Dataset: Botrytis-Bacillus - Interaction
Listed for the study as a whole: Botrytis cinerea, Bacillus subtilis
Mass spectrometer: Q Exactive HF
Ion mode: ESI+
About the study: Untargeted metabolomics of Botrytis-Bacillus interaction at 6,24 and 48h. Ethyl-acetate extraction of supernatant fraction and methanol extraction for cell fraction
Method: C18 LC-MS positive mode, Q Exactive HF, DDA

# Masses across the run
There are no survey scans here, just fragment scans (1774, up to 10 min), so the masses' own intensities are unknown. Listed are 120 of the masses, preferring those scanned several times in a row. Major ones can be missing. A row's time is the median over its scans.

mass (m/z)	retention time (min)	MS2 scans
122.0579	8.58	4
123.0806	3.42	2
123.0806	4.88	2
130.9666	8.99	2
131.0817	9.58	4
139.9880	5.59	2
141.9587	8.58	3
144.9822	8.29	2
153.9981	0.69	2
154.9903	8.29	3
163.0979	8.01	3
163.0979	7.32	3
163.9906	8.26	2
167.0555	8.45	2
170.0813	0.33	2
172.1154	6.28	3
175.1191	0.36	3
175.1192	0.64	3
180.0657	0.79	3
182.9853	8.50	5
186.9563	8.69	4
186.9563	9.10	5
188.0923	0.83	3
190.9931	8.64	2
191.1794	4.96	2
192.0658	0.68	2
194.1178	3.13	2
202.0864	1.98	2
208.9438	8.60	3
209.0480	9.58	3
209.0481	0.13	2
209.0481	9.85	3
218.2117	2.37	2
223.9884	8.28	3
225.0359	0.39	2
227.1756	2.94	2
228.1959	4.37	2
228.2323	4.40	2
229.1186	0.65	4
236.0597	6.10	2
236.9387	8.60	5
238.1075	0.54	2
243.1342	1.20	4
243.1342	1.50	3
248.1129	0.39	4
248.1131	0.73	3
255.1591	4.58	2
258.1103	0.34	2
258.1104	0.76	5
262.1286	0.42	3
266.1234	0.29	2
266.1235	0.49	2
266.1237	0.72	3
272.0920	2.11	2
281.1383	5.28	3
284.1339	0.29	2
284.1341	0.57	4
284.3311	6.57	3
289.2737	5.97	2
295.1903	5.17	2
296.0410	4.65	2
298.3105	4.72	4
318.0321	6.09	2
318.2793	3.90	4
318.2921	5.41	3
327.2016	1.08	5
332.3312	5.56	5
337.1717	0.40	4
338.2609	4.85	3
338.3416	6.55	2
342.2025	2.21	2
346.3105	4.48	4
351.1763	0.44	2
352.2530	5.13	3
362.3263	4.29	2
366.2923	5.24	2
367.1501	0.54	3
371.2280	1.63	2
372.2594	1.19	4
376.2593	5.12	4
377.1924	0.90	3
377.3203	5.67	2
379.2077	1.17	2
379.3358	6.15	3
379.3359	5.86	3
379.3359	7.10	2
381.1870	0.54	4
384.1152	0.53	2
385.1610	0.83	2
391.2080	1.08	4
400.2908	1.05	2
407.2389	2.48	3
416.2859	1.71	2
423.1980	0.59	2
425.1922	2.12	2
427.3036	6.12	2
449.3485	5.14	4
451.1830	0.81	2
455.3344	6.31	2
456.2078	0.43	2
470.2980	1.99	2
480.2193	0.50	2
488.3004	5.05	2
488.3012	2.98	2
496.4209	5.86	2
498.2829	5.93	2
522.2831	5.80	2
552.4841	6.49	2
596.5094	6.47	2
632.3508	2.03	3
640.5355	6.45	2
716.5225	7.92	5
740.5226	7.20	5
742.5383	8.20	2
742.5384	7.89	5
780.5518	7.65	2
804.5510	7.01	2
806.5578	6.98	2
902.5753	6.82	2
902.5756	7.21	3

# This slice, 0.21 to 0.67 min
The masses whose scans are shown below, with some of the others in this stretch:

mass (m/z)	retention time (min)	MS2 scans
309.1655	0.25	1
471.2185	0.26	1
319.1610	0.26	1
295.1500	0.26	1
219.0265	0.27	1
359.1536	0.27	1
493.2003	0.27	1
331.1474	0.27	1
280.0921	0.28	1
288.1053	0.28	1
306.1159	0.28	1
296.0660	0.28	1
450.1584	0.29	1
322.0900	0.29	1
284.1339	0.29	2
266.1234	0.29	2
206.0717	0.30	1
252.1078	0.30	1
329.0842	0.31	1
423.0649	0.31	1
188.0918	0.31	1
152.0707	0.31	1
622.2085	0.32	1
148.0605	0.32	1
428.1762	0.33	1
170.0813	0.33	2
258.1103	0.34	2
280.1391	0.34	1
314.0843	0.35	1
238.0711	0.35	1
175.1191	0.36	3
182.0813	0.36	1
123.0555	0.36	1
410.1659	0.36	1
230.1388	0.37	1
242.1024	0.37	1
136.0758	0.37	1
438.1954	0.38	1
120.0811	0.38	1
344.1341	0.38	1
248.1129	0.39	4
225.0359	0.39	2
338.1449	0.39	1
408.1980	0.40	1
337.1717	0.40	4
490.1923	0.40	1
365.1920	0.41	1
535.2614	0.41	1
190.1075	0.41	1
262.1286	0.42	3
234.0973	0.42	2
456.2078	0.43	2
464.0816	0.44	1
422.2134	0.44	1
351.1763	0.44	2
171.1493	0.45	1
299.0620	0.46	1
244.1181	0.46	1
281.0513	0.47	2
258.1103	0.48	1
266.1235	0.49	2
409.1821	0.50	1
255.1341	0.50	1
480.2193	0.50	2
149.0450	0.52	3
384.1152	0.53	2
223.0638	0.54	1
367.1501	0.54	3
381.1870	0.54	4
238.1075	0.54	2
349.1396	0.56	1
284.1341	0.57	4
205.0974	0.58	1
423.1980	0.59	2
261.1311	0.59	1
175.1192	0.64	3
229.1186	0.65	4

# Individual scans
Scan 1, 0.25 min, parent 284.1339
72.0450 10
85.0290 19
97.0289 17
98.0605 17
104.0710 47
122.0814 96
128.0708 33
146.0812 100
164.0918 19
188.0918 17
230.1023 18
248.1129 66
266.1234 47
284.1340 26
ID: [M+H]+ of C10H21NO8; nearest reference O=CC(NCC(O)C(O)CO)C(O)C(O)C(O)CO, or a close isomer.
Fragment ions: 284.1340 C10H22NO8+ (precursor); 266.1234 C10H20NO7+ loss of H2O; 248.1129 C10H18NO6+ loss of 2 H2O; 230.1023 C10H16NO5+ loss of 3 H2O; 188.0918 C8H14NO4+; 164.0918 C6H14NO4+; 146.0812 C6H12NO3+; 128.0708 C6H10NO2+; 122.0814 C4H12NO3+; 104.0710 C4H10NO2+; 98.0605 C5H8NO+; 97.0289 C5H5O2+; 85.0290 C4H5O2+

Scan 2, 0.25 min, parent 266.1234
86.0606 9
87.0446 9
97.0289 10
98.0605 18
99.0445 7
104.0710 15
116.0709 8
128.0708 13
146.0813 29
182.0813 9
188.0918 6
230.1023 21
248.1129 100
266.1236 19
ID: Elutes with scan 1, and together they fit one molecule, C10H21NO8, as [M+H]+ there and [M+H-H2O]+ here. The ion is then C10H20NO7+.
Fragment ions: 266.1236 C10H20NO7+ (precursor); 248.1129 C10H18NO6+ loss of H2O; 230.1023 C10H16NO5+ loss of 2 H2O; 188.0918 C8H14NO4+ loss of C2H6O3; 182.0813 C9H12NO3+; 146.0813 C6H12NO3+; 128.0708 C6H10NO2+; 116.0709 C5H10NO2+; 104.0710 C4H10NO2+; 99.0445 C5H7O2+; 98.0605 C5H8NO+; 97.0289 C5H5O2+; 87.0446 C4H7O2+; 86.0606 C4H8NO+

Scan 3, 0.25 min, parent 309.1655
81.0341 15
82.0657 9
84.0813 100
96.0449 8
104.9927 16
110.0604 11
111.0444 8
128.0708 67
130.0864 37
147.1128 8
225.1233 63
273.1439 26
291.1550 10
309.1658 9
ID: Likely fructosyl-lysine, NC(CCCCNCC(=O)C(O)C(O)C(O)CO)C(=O)O (C12H24N2O7, [M+H]+). Estimated probability 0.82. Class: Carboxylic acids and derivatives.
Possible structures for C12H24N2O7 [M+H]+ (probability): fructosyl-lysine, NC(CCCCNCC(=O)C(O)C(O)C(O)CO)C(=O)O: 0.82; none of these: 0.18
Fragment ions: 309.1658 C12H25N2O7+ (precursor); 291.1550 C12H23N2O6+ loss of H2O; 225.1233 C11H17N2O3+; 147.1128 C6H15N2O2+ (*NCCCCC(N)C(=O)O); 130.0864 C6H12NO2+ (*CCCCC(N)C(=O)O); 128.0708 C6H10NO2+; 111.0444 C6H7O2+; 110.0604 C6H8NO+; 96.0449 C5H6NO+; 84.0813 C5H10N+; 82.0657 C5H8N+; 81.0341 C5H5O+

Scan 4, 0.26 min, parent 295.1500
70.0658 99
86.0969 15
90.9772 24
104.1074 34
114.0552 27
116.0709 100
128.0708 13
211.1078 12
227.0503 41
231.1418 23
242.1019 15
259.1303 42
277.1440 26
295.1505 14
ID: C11H23N2O7+; most likely C11H22N2O7 as [M+H]+. No structure assigned. Estimated probability 0.94. Class: Carboxylic acids and derivatives.
Possible structures for C11H22N2O7 [M+H]+ (probability): NCCCC(NCC(=O)C(O)C(O)C(O)CO)C(=O)O: 0.15; NC(CCCNCC(=O)C(O)C(O)C(O)CO)C(=O)O (in silico): 0.12; NC(CCCNCC1(O)OCC(O)C(O)C1O)C(=O)O: 0.04; none of these: 0.69
Fragment ions: 295.1505 C11H23N2O7+ (precursor); 259.1303 C11H19N2O5+ loss of 2 H2O; 211.1078 C10H15N2O3+; 128.0708 C6H10NO2+; 116.0709 C5H10NO2+; 114.0552 C5H8NO2+; 104.1074 C5H14NO+; 86.0969 C5H12N+; 70.0658 C4H8N+

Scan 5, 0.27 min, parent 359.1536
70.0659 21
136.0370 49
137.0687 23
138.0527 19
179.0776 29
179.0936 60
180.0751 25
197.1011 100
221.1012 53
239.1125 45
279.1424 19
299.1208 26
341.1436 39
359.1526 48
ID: C12H24N4NaO7+; most likely C12H24N4O7 as [M+Na]+. No structure assigned. Another ion of the same compound would help confirm this. Estimated probability 0.91.
Fragment ions: 359.1526 C12H24N4NaO7+ (precursor); 341.1436 C12H22N4NaO6+ loss of H2O; 221.1012 C8H14N4NaO2+; 197.1011 C6H14N4NaO2+; 180.0751 C6H11N3NaO2+; 179.0936 C8H11N4O+; 179.0776 C4H11N4O4+; 138.0527 C5H9NNaO2+; 137.0687 C5H10N2NaO+; 136.0370 C5H7NNaO2+; 70.0659 C4H8N+

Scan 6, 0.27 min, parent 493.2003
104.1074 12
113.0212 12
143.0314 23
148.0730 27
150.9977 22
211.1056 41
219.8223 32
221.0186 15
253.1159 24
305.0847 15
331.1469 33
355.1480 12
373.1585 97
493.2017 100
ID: [M+Na]+ of C18H34N2O12; a weak lead is O=C(O)C(CCCCNCC(=O)C(O)C(O)C(O)CO)NCC(=O)C(O)C(O)C(O)CO or something close to it. Another ion of the same compound would help confirm this. Estimated probability 0.50.
Fragment ions: 493.2017 C18H34N2NaO12+ (precursor); 373.1585 C14H26N2NaO8+; 355.1480 C14H24N2NaO7+; 305.0847 C10H18NaO9+; 253.1159 C10H18N2NaO4+; 211.1056 C8H16N2NaO3+; 148.0730 C7H11NNaO+; 143.0314 C4H8NaO4+; 113.0212 C3H6NaO3+; 104.1074 C5H14NO+

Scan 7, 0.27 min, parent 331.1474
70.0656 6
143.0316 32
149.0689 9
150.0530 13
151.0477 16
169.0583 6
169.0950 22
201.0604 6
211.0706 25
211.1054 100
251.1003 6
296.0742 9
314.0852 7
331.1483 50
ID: Appears at about the same time as scan 3, and the two masses fit one molecule, C12H24N2O7, as [M+H]+ there and [M+Na]+ here. So this ion is probably C12H24N2NaO7+.
Possible structures for C12H24N2O7 [M+Na]+ (probability): NC(CCCCNC(C=O)C(O)C(O)C(O)CO)C(=O)O: 0.16; NC(CCCCNC1OC(CO)C(O)C(O)C1O)C(=O)O: 0.08; NCCCCC(NC(C=O)C(O)C(O)C(O)CO)C(=O)O (in silico): 0.05; Glucoselysine, NC(CCCCNC1C(O)OC(CO)C(O)C1O)C(=O)O: 0.03; none of these: 0.68
Fragment ions: 331.1483 C12H24N2NaO7+ (precursor); 211.1054 C8H16N2NaO3+; 169.0950 C6H14N2NaO2+; 169.0583 C5H10N2NaO3+; 151.0477 C5H8N2NaO2+; 150.0530 C6H9NNaO2+; 149.0689 C6H10N2NaO+; 143.0316 C4H8NaO4+; 70.0656 C4H8N+

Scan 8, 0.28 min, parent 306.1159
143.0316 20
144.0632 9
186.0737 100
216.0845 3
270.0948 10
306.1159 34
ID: Comes out with scan 1, and the two masses fit one molecule, C10H21NO8, as [M+H]+ there and [M+Na]+ here. The ion is then C10H21NNaO8+.
Possible structures for C10H21NO8 [M+Na]+ (probability): O=CC(NCC(O)C(O)CO)C(O)C(O)C(O)CO: 0.14; none of these: 0.86
Fragment ions: 306.1159 C10H21NNaO8+ (precursor); 186.0737 C6H13NNaO4+; 144.0632 C4H11NNaO3+; 143.0316 C4H8NaO4+

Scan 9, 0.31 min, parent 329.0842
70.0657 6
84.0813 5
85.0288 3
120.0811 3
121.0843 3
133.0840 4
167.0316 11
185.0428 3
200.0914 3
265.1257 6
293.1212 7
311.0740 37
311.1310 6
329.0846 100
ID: Losses from the precursor: H2O to 311.0740, C6H10O5 to 167.0316. By mass alone: 120.0811 C8H10N+, 85.0288 C4H5O2+, 84.0813 C5H10N+, 70.0657 C4H8N+. No confident formula. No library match.

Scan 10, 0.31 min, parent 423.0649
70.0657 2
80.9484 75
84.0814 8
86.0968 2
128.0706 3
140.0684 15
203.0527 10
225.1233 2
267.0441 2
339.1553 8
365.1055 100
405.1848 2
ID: Likely metal adduct ion. Estimated probability 0.55.

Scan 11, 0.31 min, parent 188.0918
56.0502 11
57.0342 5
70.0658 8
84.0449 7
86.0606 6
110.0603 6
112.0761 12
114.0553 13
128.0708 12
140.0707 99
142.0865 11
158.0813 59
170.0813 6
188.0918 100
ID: Composition C8H14NO4+; not identified further. Estimated probability 0.99.
Fragment ions: 188.0918 C8H14NO4+ (precursor); 170.0813 C8H12NO3+ loss of H2O; 158.0813 C7H12NO3+ loss of CH2O; 142.0865 C7H12NO2+ loss of CH2O2; 140.0707 C7H10NO2+ loss of CH4O2; 128.0708 C6H10NO2+ loss of C2H4O2; 114.0553 C5H8NO2+ loss of C3H6O2; 112.0761 C6H10NO+ loss of C2H4O3; 110.0603 C6H8NO+ loss of C2H6O3; 86.0606 C4H8NO+; 84.0449 C4H6NO+; 70.0658 C4H8N+; 57.0342 C3H5O+; 56.0502 C3H6N+

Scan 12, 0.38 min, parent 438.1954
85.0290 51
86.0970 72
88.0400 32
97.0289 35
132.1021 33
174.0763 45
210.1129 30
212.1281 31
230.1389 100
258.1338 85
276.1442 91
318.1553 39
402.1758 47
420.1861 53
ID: Composition C18H32NO11+; not identified further. Estimated probability 0.96.
Fragment ions: 402.1758 C18H28NO9+ loss of 2 H2O; 318.1553 C14H24NO7+; 276.1442 C12H22NO6+; 258.1338 C12H20NO5+; 230.1389 C11H20NO4+; 212.1281 C11H18NO3+; 210.1129 C11H16NO3+; 174.0763 C7H12NO4+; 132.1021 C6H14NO2+; 97.0289 C5H5O2+; 88.0400 C3H6NO2+; 86.0970 C5H12N+; 85.0290 C4H5O2+

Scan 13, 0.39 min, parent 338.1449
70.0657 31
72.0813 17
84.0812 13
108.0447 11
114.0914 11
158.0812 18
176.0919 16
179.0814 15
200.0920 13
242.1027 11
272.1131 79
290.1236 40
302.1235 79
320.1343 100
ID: Composition C13H24NO9+; not identified further. Estimated probability 0.97.
Fragment ions: 320.1343 C13H22NO8+ loss of H2O; 302.1235 C13H20NO7+ loss of 2 H2O; 290.1236 C12H20NO7+ loss of CH4O2; 272.1131 C12H18NO6+; 242.1027 C11H16NO5+; 200.0920 C9H14NO4+; 176.0919 C7H14NO4+; 158.0812 C7H12NO3+; 114.0914 C6H12NO+; 108.0447 C6H6NO+; 84.0812 C5H10N+; 72.0813 C4H10N+; 70.0657 C4H8N+

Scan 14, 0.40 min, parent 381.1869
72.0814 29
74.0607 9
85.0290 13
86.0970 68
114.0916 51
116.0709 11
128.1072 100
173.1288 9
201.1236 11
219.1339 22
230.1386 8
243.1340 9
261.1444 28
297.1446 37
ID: C15H29N2O9+; most likely C15H28N2O9 as [M+H]+. No structure assigned. Estimated probability 0.93.
Fragment ions: 297.1446 C14H21N2O5+; 261.1444 C11H21N2O5+; 243.1340 C11H19N2O4+; 230.1386 C11H20NO4+; 219.1339 C9H19N2O4+; 201.1236 C9H17N2O3+; 173.1288 C8H17N2O2+; 128.1072 C7H14NO+; 116.0709 C5H10NO2+; 114.0916 C6H12NO+; 86.0970 C5H12N+; 85.0290 C4H5O2+; 74.0607 C3H8NO+; 72.0814 C4H10N+

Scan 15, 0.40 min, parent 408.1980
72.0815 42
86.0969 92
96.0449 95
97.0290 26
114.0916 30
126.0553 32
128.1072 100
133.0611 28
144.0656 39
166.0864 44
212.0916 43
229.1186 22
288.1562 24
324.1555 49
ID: Ion formula probably C16H30N3O9+. Estimated probability 0.53.
Possible structures (probability): CCC(C)C(NCC1(O)OCC(O)C(O)C1O)C(=O)NC(CC(N)=O)C(=O)O as [M+H]+: 0.15; CC(=O)NC1C(OCCN)OC(COC(C)=O)C(OC(C)=O)C1OC(C)=O as [M+NH4]+: 0.05; none of these: 0.80
Fragment ions: 324.1555 C15H22N3O5+; 288.1562 C12H22N3O5+; 229.1186 C10H17N2O4+; 212.0916 C10H14NO4+; 166.0864 C9H12NO2+; 144.0656 C6H10NO3+; 133.0611 C4H9N2O3+; 128.1072 C7H14NO+; 126.0553 C6H8NO2+; 114.0916 C6H12NO+; 97.0290 C5H5O2+; 96.0449 C5H6NO+; 86.0969 C5H12N+; 72.0815 C4H10N+

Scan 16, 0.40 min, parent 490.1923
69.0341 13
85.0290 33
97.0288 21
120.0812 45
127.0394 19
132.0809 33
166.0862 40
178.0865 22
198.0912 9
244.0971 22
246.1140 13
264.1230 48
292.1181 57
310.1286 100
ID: C21H32NO12+; most likely C21H31NO12 as [M+H]+. No structure assigned. Estimated probability 0.98.
Possible structures for C21H31NO12 [M+H]+ (probability): O=C(O)C(Cc1ccccc1)NCC1(O)OCC(O)C(OC2OC(CO)C(O)C(O)C2O)C1O: 0.19; O=C(O)C(Cc1ccccc1)NCC1(O)OC(CO)C(OC2OC(CO)C(O)C(O)C2O)C1O (in silico): 0.05; none of these: 0.76
Fragment ions: 310.1286 C15H20NO6+; 292.1181 C15H18NO5+; 264.1230 C14H18NO4+; 246.1140 C14H16NO3+; 244.0971 C14H14NO3+; 198.0912 C13H12NO+; 178.0865 C10H12NO2+; 166.0862 C9H12NO2+; 132.0809 C9H10N+; 127.0394 C6H7O3+; 120.0812 C8H10N+; 97.0288 C5H5O2+; 85.0290 C4H5O2+; 69.0341 C4H5O+

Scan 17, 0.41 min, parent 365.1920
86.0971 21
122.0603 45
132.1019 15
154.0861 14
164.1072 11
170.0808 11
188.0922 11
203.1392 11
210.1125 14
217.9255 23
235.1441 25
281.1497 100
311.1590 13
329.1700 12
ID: C15H29N2O8+; most likely C15H28N2O8 as [M+H]+. No structure assigned. Estimated probability 0.95.
Fragment ions: 281.1497 C14H21N2O4+; 235.1441 C13H19N2O2+; 203.1392 C9H19N2O3+; 188.0922 C8H14NO4+; 170.0808 C8H12NO3+; 164.1072 C10H14NO+; 154.0861 C8H12NO2+; 132.1019 C6H14NO2+; 122.0603 C7H8NO+; 86.0971 C5H12N+

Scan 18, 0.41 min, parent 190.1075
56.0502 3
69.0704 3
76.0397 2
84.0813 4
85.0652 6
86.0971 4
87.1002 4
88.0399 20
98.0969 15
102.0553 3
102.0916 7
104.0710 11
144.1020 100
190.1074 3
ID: Composition C8H16NO4+; not identified further. Estimated probability 1.00.
Fragment ions: 190.1074 C8H16NO4+ (precursor); 144.1020 C7H14NO2+ loss of CH2O2; 104.0710 C4H10NO2+ loss of C4H6O2; 102.0916 C5H12NO+ loss of C3H4O3; 98.0969 C6H12N+ loss of C2H4O4; 88.0399 C3H6NO2+; 86.0971 C5H12N+; 85.0652 C5H9O+

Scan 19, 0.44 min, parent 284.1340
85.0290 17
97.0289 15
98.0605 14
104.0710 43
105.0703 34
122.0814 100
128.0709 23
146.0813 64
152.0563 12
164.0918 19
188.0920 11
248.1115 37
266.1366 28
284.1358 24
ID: [M+H]+ of C10H21NO8; probably O=CC(NCC(O)C(O)CO)C(O)C(O)C(O)CO or a near isomer. Estimated probability 0.74. Class: Organooxygen compounds.
Possible structures for C10H21NO8 [M+H]+ (probability): O=CC(NCC(O)C(O)CO)C(O)C(O)C(O)CO: 0.13; O=C(CNC(CO)(CO)CO)C(O)C(O)C(O)CO (in silico): 0.06; none of these: 0.81
Fragment ions: 284.1358 C10H22NO8+ (precursor); 188.0920 C8H14NO4+; 164.0918 C6H14NO4+; 152.0563 C4H10NO5+; 146.0813 C6H12NO3+; 128.0709 C6H10NO2+; 122.0814 C4H12NO3+; 105.0703 C8H9+; 104.0710 C4H10NO2+; 98.0605 C5H8NO+; 97.0289 C5H5O2+; 85.0290 C4H5O2+

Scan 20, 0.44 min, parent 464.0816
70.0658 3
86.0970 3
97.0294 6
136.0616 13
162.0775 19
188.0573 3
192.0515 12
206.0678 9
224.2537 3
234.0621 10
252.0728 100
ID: Neutral formula C14H18N5O11P ([M+H]+); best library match 2-[[9-[(2S,3S,4R,5R)-3,4-dihydroxy-5-(phosphonooxymethyl)oxolan-2-yl]purin-6-yl]amino]butanedioic acid, SMILES O=C(O)CC(Nc1ncnc2c1ncn2C1OC(COP(=O)(O)O)C(O)C1O)C(=O)O.
Fragment ions: 206.0678 C8H8N5O2+; 188.0573 C8H6N5O+; 97.0294 C5H5O2+

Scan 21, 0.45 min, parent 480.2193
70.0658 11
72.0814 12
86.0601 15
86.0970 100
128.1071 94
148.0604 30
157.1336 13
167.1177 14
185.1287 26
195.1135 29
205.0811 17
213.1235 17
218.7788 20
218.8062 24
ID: By mass alone: 157.1336 C8H17N2O+, 128.1071 C7H14NO+, 86.0970 C5H12N+, 86.0601 C4H8NO+, 72.0814 C4H10N+. No confident formula. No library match.

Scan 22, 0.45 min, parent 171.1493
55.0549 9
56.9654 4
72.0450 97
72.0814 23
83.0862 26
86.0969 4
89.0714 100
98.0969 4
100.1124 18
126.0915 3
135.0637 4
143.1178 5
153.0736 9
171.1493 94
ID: C9H19N2O+; most likely C9H18N2O as [M+H]+. No structure assigned. Estimated probability 0.87.
Possible structures for C9H18N2O [M+H]+ (probability): 3-Cyclohexyl-1,1-dimethylurea, CN(C)C(=O)NC1CCCCC1: 0.27; none of these: 0.73
Fragment ions: 171.1493 C9H19N2O+ (precursor); 143.1178 C7H15N2O+ loss of C2H4; 100.1124 C6H14N+ loss of C3H5NO; 98.0969 C6H12N+ loss of C3H7NO; 89.0714 C3H9N2O+ loss of C6H10; 86.0969 C5H12N+ loss of C4H7NO; 83.0862 C6H11+ loss of C3H8N2O; 72.0814 C4H10N+ loss of C5H9NO; 72.0450 C3H6NO+ loss of C6H13N; 55.0549 C4H7+

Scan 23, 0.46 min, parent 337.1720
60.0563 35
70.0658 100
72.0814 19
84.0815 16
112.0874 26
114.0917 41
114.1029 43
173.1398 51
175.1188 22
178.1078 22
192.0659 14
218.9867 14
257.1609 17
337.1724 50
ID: Ion formula probably C12H25N4O7+. Estimated probability 0.64.
Fragment ions: 337.1724 C12H25N4O7+ (precursor); 257.1609 C11H21N4O3+ loss of CH4O4; 192.0659 C10H10NO3+; 178.1078 C7H16NO4+; 175.1188 C6H15N4O2+; 173.1398 C7H17N4O+; 114.1029 C5H12N3+; 114.0917 C6H12NO+; 112.0874 C5H10N3+; 84.0815 C5H10N+; 72.0814 C4H10N+; 70.0658 C4H8N+

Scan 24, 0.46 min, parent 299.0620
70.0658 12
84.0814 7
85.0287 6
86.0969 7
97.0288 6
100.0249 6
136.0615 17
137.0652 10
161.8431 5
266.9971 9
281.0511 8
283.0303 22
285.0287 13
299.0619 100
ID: Losses from the precursor: H2O to 281.0511. By mass alone: 97.0288 C5H5O2+, 86.0969 C5H12N+, 85.0287 C4H5O2+, 84.0814 C5H10N+, 70.0658 C4H8N+. No confident formula. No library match.

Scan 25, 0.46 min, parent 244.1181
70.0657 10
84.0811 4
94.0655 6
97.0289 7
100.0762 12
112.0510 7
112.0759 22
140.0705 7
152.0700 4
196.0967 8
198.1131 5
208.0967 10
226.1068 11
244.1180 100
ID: Composition C11H18NO5+; not identified further. Estimated probability 0.99.
Fragment ions: 244.1180 C11H18NO5+ (precursor); 208.0967 C11H14NO3+ loss of 2 H2O; 198.1131 C10H16NO3+ loss of CH2O2; 196.0967 C10H14NO3+ loss of CH4O2; 140.0705 C7H10NO2+; 112.0759 C6H10NO+; 100.0762 C5H10NO+; 97.0289 C5H5O2+; 94.0655 C6H8N+; 84.0811 C5H10N+; 70.0657 C4H8N+

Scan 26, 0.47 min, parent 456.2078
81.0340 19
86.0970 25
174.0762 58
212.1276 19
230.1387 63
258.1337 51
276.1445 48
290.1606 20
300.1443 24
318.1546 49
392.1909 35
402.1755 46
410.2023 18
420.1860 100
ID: C18H34NO12+; most likely C18H33NO12 as [M+H]+. No structure assigned. Estimated probability 0.96. Class: Carboxylic acids and derivatives.
Fragment ions: 410.2023 C17H32NO10+ loss of CH2O2; 290.1606 C13H24NO6+; 276.1445 C12H22NO6+; 258.1337 C12H20NO5+; 230.1387 C11H20NO4+; 174.0762 C7H12NO4+; 86.0970 C5H12N+; 81.0340 C5H5O+

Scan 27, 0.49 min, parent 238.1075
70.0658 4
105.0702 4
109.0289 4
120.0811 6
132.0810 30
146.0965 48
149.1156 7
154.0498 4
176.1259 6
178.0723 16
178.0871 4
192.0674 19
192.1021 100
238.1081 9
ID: Level 3: C12H15NO4 | [M+H]+ | c1cccc(CC(NC(C)C(=O)O)C(=O)O)c1 or isomer.
Fragment ions: 238.1081 C12H16NO4+ (precursor); 192.1021 C11H14NO2+ loss of CH2O2; 146.0965 C10H12N+ loss of C2H4O4; 120.0811 C8H10N+; 105.0702 C8H9+

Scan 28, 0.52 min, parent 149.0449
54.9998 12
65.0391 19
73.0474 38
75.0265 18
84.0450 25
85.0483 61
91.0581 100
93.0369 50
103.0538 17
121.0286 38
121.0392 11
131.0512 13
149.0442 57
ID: By mass alone: 84.0450 C4H6NO+. No confident formula. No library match.

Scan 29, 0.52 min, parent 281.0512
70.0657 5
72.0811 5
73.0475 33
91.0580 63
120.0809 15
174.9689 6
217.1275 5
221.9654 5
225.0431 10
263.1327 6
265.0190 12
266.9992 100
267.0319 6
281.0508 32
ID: Likely siloxane background ion. Estimated probability 0.95.

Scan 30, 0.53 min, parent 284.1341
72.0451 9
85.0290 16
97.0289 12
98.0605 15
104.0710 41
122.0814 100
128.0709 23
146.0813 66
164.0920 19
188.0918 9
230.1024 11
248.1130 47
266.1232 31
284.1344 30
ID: [M+H]+ of C10H21NO8; probably O=CC(NCC(O)C(O)CO)C(O)C(O)C(O)CO or a near isomer. Estimated probability 0.80. Class: Organooxygen compounds.
Possible structures for C10H21NO8 [M+H]+ (probability): O=CC(NCC(O)C(O)CO)C(O)C(O)C(O)CO: 0.13; O=C(CNC(CO)(CO)CO)C(O)C(O)C(O)CO (in silico): 0.06; none of these: 0.81
Fragment ions: 284.1344 C10H22NO8+ (precursor); 266.1232 C10H20NO7+ loss of H2O; 248.1130 C10H18NO6+ loss of 2 H2O; 230.1024 C10H16NO5+ loss of 3 H2O; 188.0918 C8H14NO4+; 164.0920 C6H14NO4+; 146.0813 C6H12NO3+; 128.0709 C6H10NO2+; 122.0814 C4H12NO3+; 104.0710 C4H10NO2+; 98.0605 C5H8NO+; 97.0289 C5H5O2+; 85.0290 C4H5O2+; 72.0451 C3H6NO+

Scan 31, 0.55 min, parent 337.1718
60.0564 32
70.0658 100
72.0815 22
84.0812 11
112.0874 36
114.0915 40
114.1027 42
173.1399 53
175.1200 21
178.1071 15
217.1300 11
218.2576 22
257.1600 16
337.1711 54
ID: Ion formula probably C12H25N4O7+. Estimated probability 0.64.
Fragment ions: 337.1711 C12H25N4O7+ (precursor); 217.1300 C8H17N4O3+; 178.1071 C7H16NO4+; 175.1200 C6H15N4O2+; 173.1399 C7H17N4O+; 114.1027 C5H12N3+; 114.0915 C6H12NO+; 112.0874 C5H10N3+; 84.0812 C5H10N+; 72.0815 C4H10N+; 70.0658 C4H8N+

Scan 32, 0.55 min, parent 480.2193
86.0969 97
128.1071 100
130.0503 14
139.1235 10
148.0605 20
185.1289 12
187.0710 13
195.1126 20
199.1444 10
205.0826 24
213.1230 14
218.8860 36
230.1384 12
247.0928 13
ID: By mass alone: 139.1235 C8H15N2+, 130.0503 C5H8NO3+, 128.1071 C7H14NO+, 86.0969 C5H12N+. No confident formula. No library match.

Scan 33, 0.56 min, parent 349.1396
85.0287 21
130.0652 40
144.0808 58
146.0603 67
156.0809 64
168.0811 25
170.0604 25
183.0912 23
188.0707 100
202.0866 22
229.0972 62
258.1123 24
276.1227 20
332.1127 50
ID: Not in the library, but it fragments like 1-beta-D-Glucopyranosyl-L-tryptophan (NC(Cc1cn(C2OC(CO)C(O)C(O)C2O)c2ccccc12)C(=O)O) offset by -18.0106 = -H2O. Ion formula C17H21N2O6+. Reads as water lost: an anhydro form, or an in-source dehydration ion of the same compound. The formula is firmer than the structure.
Fragment ions: 258.1123 C15H16NO3+ loss of C2H5NO3; 229.0972 C13H13N2O2+; 202.0866 C12H12NO2+; 188.0707 C11H10NO2+; 170.0604 C11H8NO+; 168.0811 C12H10N+; 156.0809 C11H10N+; 146.0603 C9H8NO+; 144.0808 C10H10N+; 130.0652 C9H8N+; 85.0287 C4H5O2+

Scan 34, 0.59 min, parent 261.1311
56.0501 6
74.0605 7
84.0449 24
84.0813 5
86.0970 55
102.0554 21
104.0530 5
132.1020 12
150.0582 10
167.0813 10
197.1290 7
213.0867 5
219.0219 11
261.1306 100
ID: By mass alone: 132.1020 C6H14NO2+, 102.0554 C4H8NO2+, 86.0970 C5H12N+, 84.0813 C5H10N+, 84.0449 C4H6NO+, 74.0605 C3H8NO+, 56.0501 C3H6N+. No confident formula. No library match.

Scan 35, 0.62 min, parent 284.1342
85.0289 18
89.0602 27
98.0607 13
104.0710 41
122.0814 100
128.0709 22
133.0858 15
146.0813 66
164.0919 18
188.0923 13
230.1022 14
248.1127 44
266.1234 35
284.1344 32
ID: [M+H]+ of C10H21NO8; probably O=CC(NCC(O)C(O)CO)C(O)C(O)C(O)CO or a near isomer. Estimated probability 0.78. Class: Organooxygen compounds.
Possible structures for C10H21NO8 [M+H]+ (probability): O=CC(NCC(O)C(O)CO)C(O)C(O)C(O)CO: 0.13; O=C(CNC(CO)(CO)CO)C(O)C(O)C(O)CO (in silico): 0.06; none of these: 0.81
Fragment ions: 284.1344 C10H22NO8+ (precursor); 266.1234 C10H20NO7+ loss of H2O; 248.1127 C10H18NO6+ loss of 2 H2O; 230.1022 C10H16NO5+ loss of 3 H2O; 188.0923 C8H14NO4+; 164.0919 C6H14NO4+; 146.0813 C6H12NO3+; 133.0858 C6H13O3+; 128.0709 C6H10NO2+; 122.0814 C4H12NO3+; 104.0710 C4H10NO2+; 98.0607 C5H8NO+; 89.0602 C4H9O2+; 85.0289 C4H5O2+

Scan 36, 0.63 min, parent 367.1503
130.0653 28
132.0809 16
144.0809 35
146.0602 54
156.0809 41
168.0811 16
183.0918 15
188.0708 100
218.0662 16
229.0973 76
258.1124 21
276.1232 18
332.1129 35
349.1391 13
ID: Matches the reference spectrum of 1-beta-D-Glucopyranosyl-L-tryptophan. Formula C17H22N2O7, ion [M+H]+, structure NC(Cc1cn(C2OC(CO)C(O)C(O)C2O)c2ccccc12)C(=O)O. (Nucleosides, nucleotides, and analogues / Nucleoside and nucleotide analogues).
Fragment ions: 332.1129 C17H18NO6+ loss of H2O + NH3; 276.1232 C15H18NO4+ loss of C2H5NO3; 258.1124 C15H16NO3+; 229.0973 C13H13N2O2+; 218.0662 C8H12NO6+; 188.0708 C11H10NO2+; 183.0918 C12H11N2+; 168.0811 C12H10N+; 156.0809 C11H10N+; 146.0602 C9H8NO+; 144.0809 C10H10N+; 132.0809 C9H10N+; 130.0653 C9H8N+ indolylmethyl (quinolinium)

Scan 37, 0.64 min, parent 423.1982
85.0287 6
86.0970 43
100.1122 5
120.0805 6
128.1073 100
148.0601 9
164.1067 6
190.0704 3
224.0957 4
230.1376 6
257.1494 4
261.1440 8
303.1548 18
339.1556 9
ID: [M+H]+ of C17H30N2O10; a weak lead is N-Fructosyl isoleucylglutamate, CCC(C)C(NCC1(O)OCC(O)C(O)C1O)C(=O)NC(CCC(=O)O)C(=O)O or something close to it. Estimated probability 0.53. Class: Carboxylic acids and derivatives.
Possible structures for C17H30N2O10 [M+H]+ (probability): N-Fructosyl isoleucylglutamate, CCC(C)C(NCC1(O)OCC(O)C(O)C1O)C(=O)NC(CCC(=O)O)C(=O)O: 0.17; none of these: 0.83
Fragment ions: 339.1556 C16H23N2O6+; 257.1494 C12H21N2O4+; 164.1067 C10H14NO+; 148.0601 C5H10NO4+; 128.1073 C7H14NO+; 120.0805 C8H10N+; 100.1122 C6H14N+; 86.0970 C5H12N+; 85.0287 C4H5O2+

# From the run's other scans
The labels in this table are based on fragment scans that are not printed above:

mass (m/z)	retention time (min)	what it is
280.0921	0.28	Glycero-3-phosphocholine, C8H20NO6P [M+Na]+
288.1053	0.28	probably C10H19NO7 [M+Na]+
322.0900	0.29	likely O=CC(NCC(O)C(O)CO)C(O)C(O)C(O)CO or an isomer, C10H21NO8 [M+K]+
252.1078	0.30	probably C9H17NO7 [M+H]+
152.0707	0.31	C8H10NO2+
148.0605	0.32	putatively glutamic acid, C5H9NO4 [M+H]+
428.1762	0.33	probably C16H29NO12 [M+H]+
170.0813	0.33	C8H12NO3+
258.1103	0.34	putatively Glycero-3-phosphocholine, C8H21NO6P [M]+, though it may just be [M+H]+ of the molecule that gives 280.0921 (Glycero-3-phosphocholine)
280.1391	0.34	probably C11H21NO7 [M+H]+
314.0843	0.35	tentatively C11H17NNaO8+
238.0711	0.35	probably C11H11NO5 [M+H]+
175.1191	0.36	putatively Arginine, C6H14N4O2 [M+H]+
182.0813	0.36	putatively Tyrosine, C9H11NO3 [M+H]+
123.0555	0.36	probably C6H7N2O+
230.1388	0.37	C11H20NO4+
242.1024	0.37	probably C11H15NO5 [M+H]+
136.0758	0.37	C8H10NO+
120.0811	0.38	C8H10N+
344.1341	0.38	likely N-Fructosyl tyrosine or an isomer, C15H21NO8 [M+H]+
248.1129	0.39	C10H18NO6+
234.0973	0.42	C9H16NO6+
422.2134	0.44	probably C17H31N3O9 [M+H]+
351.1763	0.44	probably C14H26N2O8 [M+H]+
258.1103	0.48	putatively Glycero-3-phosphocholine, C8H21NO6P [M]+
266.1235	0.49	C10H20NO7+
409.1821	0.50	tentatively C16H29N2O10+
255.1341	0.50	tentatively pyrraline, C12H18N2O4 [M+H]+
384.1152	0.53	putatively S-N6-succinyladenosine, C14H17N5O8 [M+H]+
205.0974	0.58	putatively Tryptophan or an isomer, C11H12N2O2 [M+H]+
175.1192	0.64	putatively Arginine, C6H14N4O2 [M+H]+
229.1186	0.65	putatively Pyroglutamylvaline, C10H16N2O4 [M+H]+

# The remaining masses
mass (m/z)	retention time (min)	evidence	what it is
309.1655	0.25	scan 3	likely fructosyl-lysine, C12H24N2O7 [M+H]+
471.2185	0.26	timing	probably [M+H]+ of the molecule that gives 493.2003 (C18H34N2O12)
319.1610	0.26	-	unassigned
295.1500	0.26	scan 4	probably C11H22N2O7 [M+H]+
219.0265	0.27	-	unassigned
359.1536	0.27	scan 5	probably C12H24N4O7 [M+Na]+
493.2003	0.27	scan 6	tentatively O=C(O)C(CCCCNCC(=O)C(O)C(O)C(O)CO)NCC(=O)C(O)C(O)C(O)CO or an isomer, C18H34N2O12 [M+Na]+
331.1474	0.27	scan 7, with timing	probably [M+Na]+ of the molecule that gives 309.1655 (likely fructosyl-lysine)
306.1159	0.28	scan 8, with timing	probably [M+Na]+ of the molecule that gives 322.0900 (likely O=CC(NCC(O)C(O)CO)C(O)C(O)C(O)CO or an isomer)
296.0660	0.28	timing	probably [M+K]+ of the molecule that gives 280.0921 (Glycero-3-phosphocholine)
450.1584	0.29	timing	probably [M+Na]+ of the molecule that gives 428.1762 (C16H29NO12)
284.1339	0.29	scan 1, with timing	probably [M+H]+ of the molecule that gives 322.0900 (likely O=CC(NCC(O)C(O)CO)C(O)C(O)C(O)CO or an isomer)
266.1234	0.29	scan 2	C10H20NO7+
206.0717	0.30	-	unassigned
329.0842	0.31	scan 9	unassigned
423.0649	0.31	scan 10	probably a metal adduct ion
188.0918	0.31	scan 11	C8H14NO4+
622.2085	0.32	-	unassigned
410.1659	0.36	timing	probably [M+H-H2O]+ of the molecule that gives 428.1762 (C16H29NO12)
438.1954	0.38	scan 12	C18H32NO11+
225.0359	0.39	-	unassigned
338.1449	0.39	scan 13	C13H24NO9+
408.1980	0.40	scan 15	tentatively C16H30N3O9+
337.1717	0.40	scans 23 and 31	tentatively C12H25N4O7+
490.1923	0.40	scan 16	probably C21H31NO12 [M+H]+
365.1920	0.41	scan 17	probably C15H28N2O8 [M+H]+
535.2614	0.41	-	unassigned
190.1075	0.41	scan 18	C8H16NO4+
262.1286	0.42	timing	probably [M+H-H2O]+ of the molecule that gives 280.1391 (C11H21NO7)
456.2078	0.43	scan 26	probably C18H33NO12 [M+H]+
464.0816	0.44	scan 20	putatively 2-[[9-[(2S,3S,4R,5R)-3,4-dihydroxy-5-(phosphonooxymethyl)oxolan-2-yl]purin-6-yl]amino]butanedioic acid, C14H18N5O11P [M+H]+
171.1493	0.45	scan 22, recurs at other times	probably C9H18N2O [M+H]+ (perhaps background, or a peak's tail)
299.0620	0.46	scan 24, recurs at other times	unassigned (perhaps background, or a peak's tail)
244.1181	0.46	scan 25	C11H18NO5+
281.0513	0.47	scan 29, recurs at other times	probably a siloxane background ion (perhaps background, or a peak's tail)
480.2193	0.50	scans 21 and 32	unassigned
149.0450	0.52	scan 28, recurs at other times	unassigned (perhaps background, or a peak's tail)
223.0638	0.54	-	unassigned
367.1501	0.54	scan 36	putatively 1-beta-D-Glucopyranosyl-L-tryptophan, C17H22N2O7 [M+H]+
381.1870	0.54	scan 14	probably C15H28N2O9 [M+H]+
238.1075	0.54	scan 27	tentatively CC(NC(Cc1ccccc1)C(=O)O)C(=O)O or an isomer, C12H15NO4 [M+H]+
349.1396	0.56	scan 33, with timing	probably [M+H-H2O]+ of the molecule that gives 367.1501 (putatively 1-beta-D-Glucopyranosyl-L-tryptophan)
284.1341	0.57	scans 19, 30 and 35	likely O=CC(NCC(O)C(O)CO)C(O)C(O)C(O)CO or an isomer, C10H21NO8 [M+H]+
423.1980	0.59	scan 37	tentatively N-Fructosyl isoleucylglutamate or an isomer, C17H30N2O10 [M+H]+
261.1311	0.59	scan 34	unassigned

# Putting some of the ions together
- At 0.25 min, 2 masses probably come from one molecule, likely fructosyl-lysine (C12H24N2O7): 309.1655 [M+H]+ and 331.1474 [M+Na]+.
- At 0.27 min, 2 masses probably come from one molecule, tentatively O=C(O)C(CCCCNCC(=O)C(O)C(O)C(O)CO)NCC(=O)C(O)C(O)C(O)CO or an isomer (C18H34N2O12): 493.2003 [M+Na]+ and 471.2185 [M+H]+.
- At 0.28 min, 2 masses probably come from one molecule, Glycero-3-phosphocholine (C8H20NO6P): 280.0921 [M+Na]+ and 296.0660 [M+K]+.
- At 0.29 min, 3 masses probably come from one molecule, likely O=CC(NCC(O)C(O)CO)C(O)C(O)C(O)CO or an isomer (C10H21NO8): 322.0900 [M+K]+, 284.1339 [M+H]+ and 306.1159 [M+Na]+.
- At 0.33 min, 3 masses probably come from one molecule, C16H29NO12: 428.1762 [M+H]+, 450.1584 [M+Na]+ and 410.1659 [M+H-H2O]+.
- At 0.34 min, 2 masses probably come from one molecule, C11H21NO7: 280.1391 [M+H]+ and 262.1286 [M+H-H2O]+.
- At 0.54 min, 2 masses probably come from one molecule, putatively 1-beta-D-Glucopyranosyl-L-tryptophan (C17H22N2O7): 367.1501 [M+H]+ and 349.1396 [M+H-H2O]+.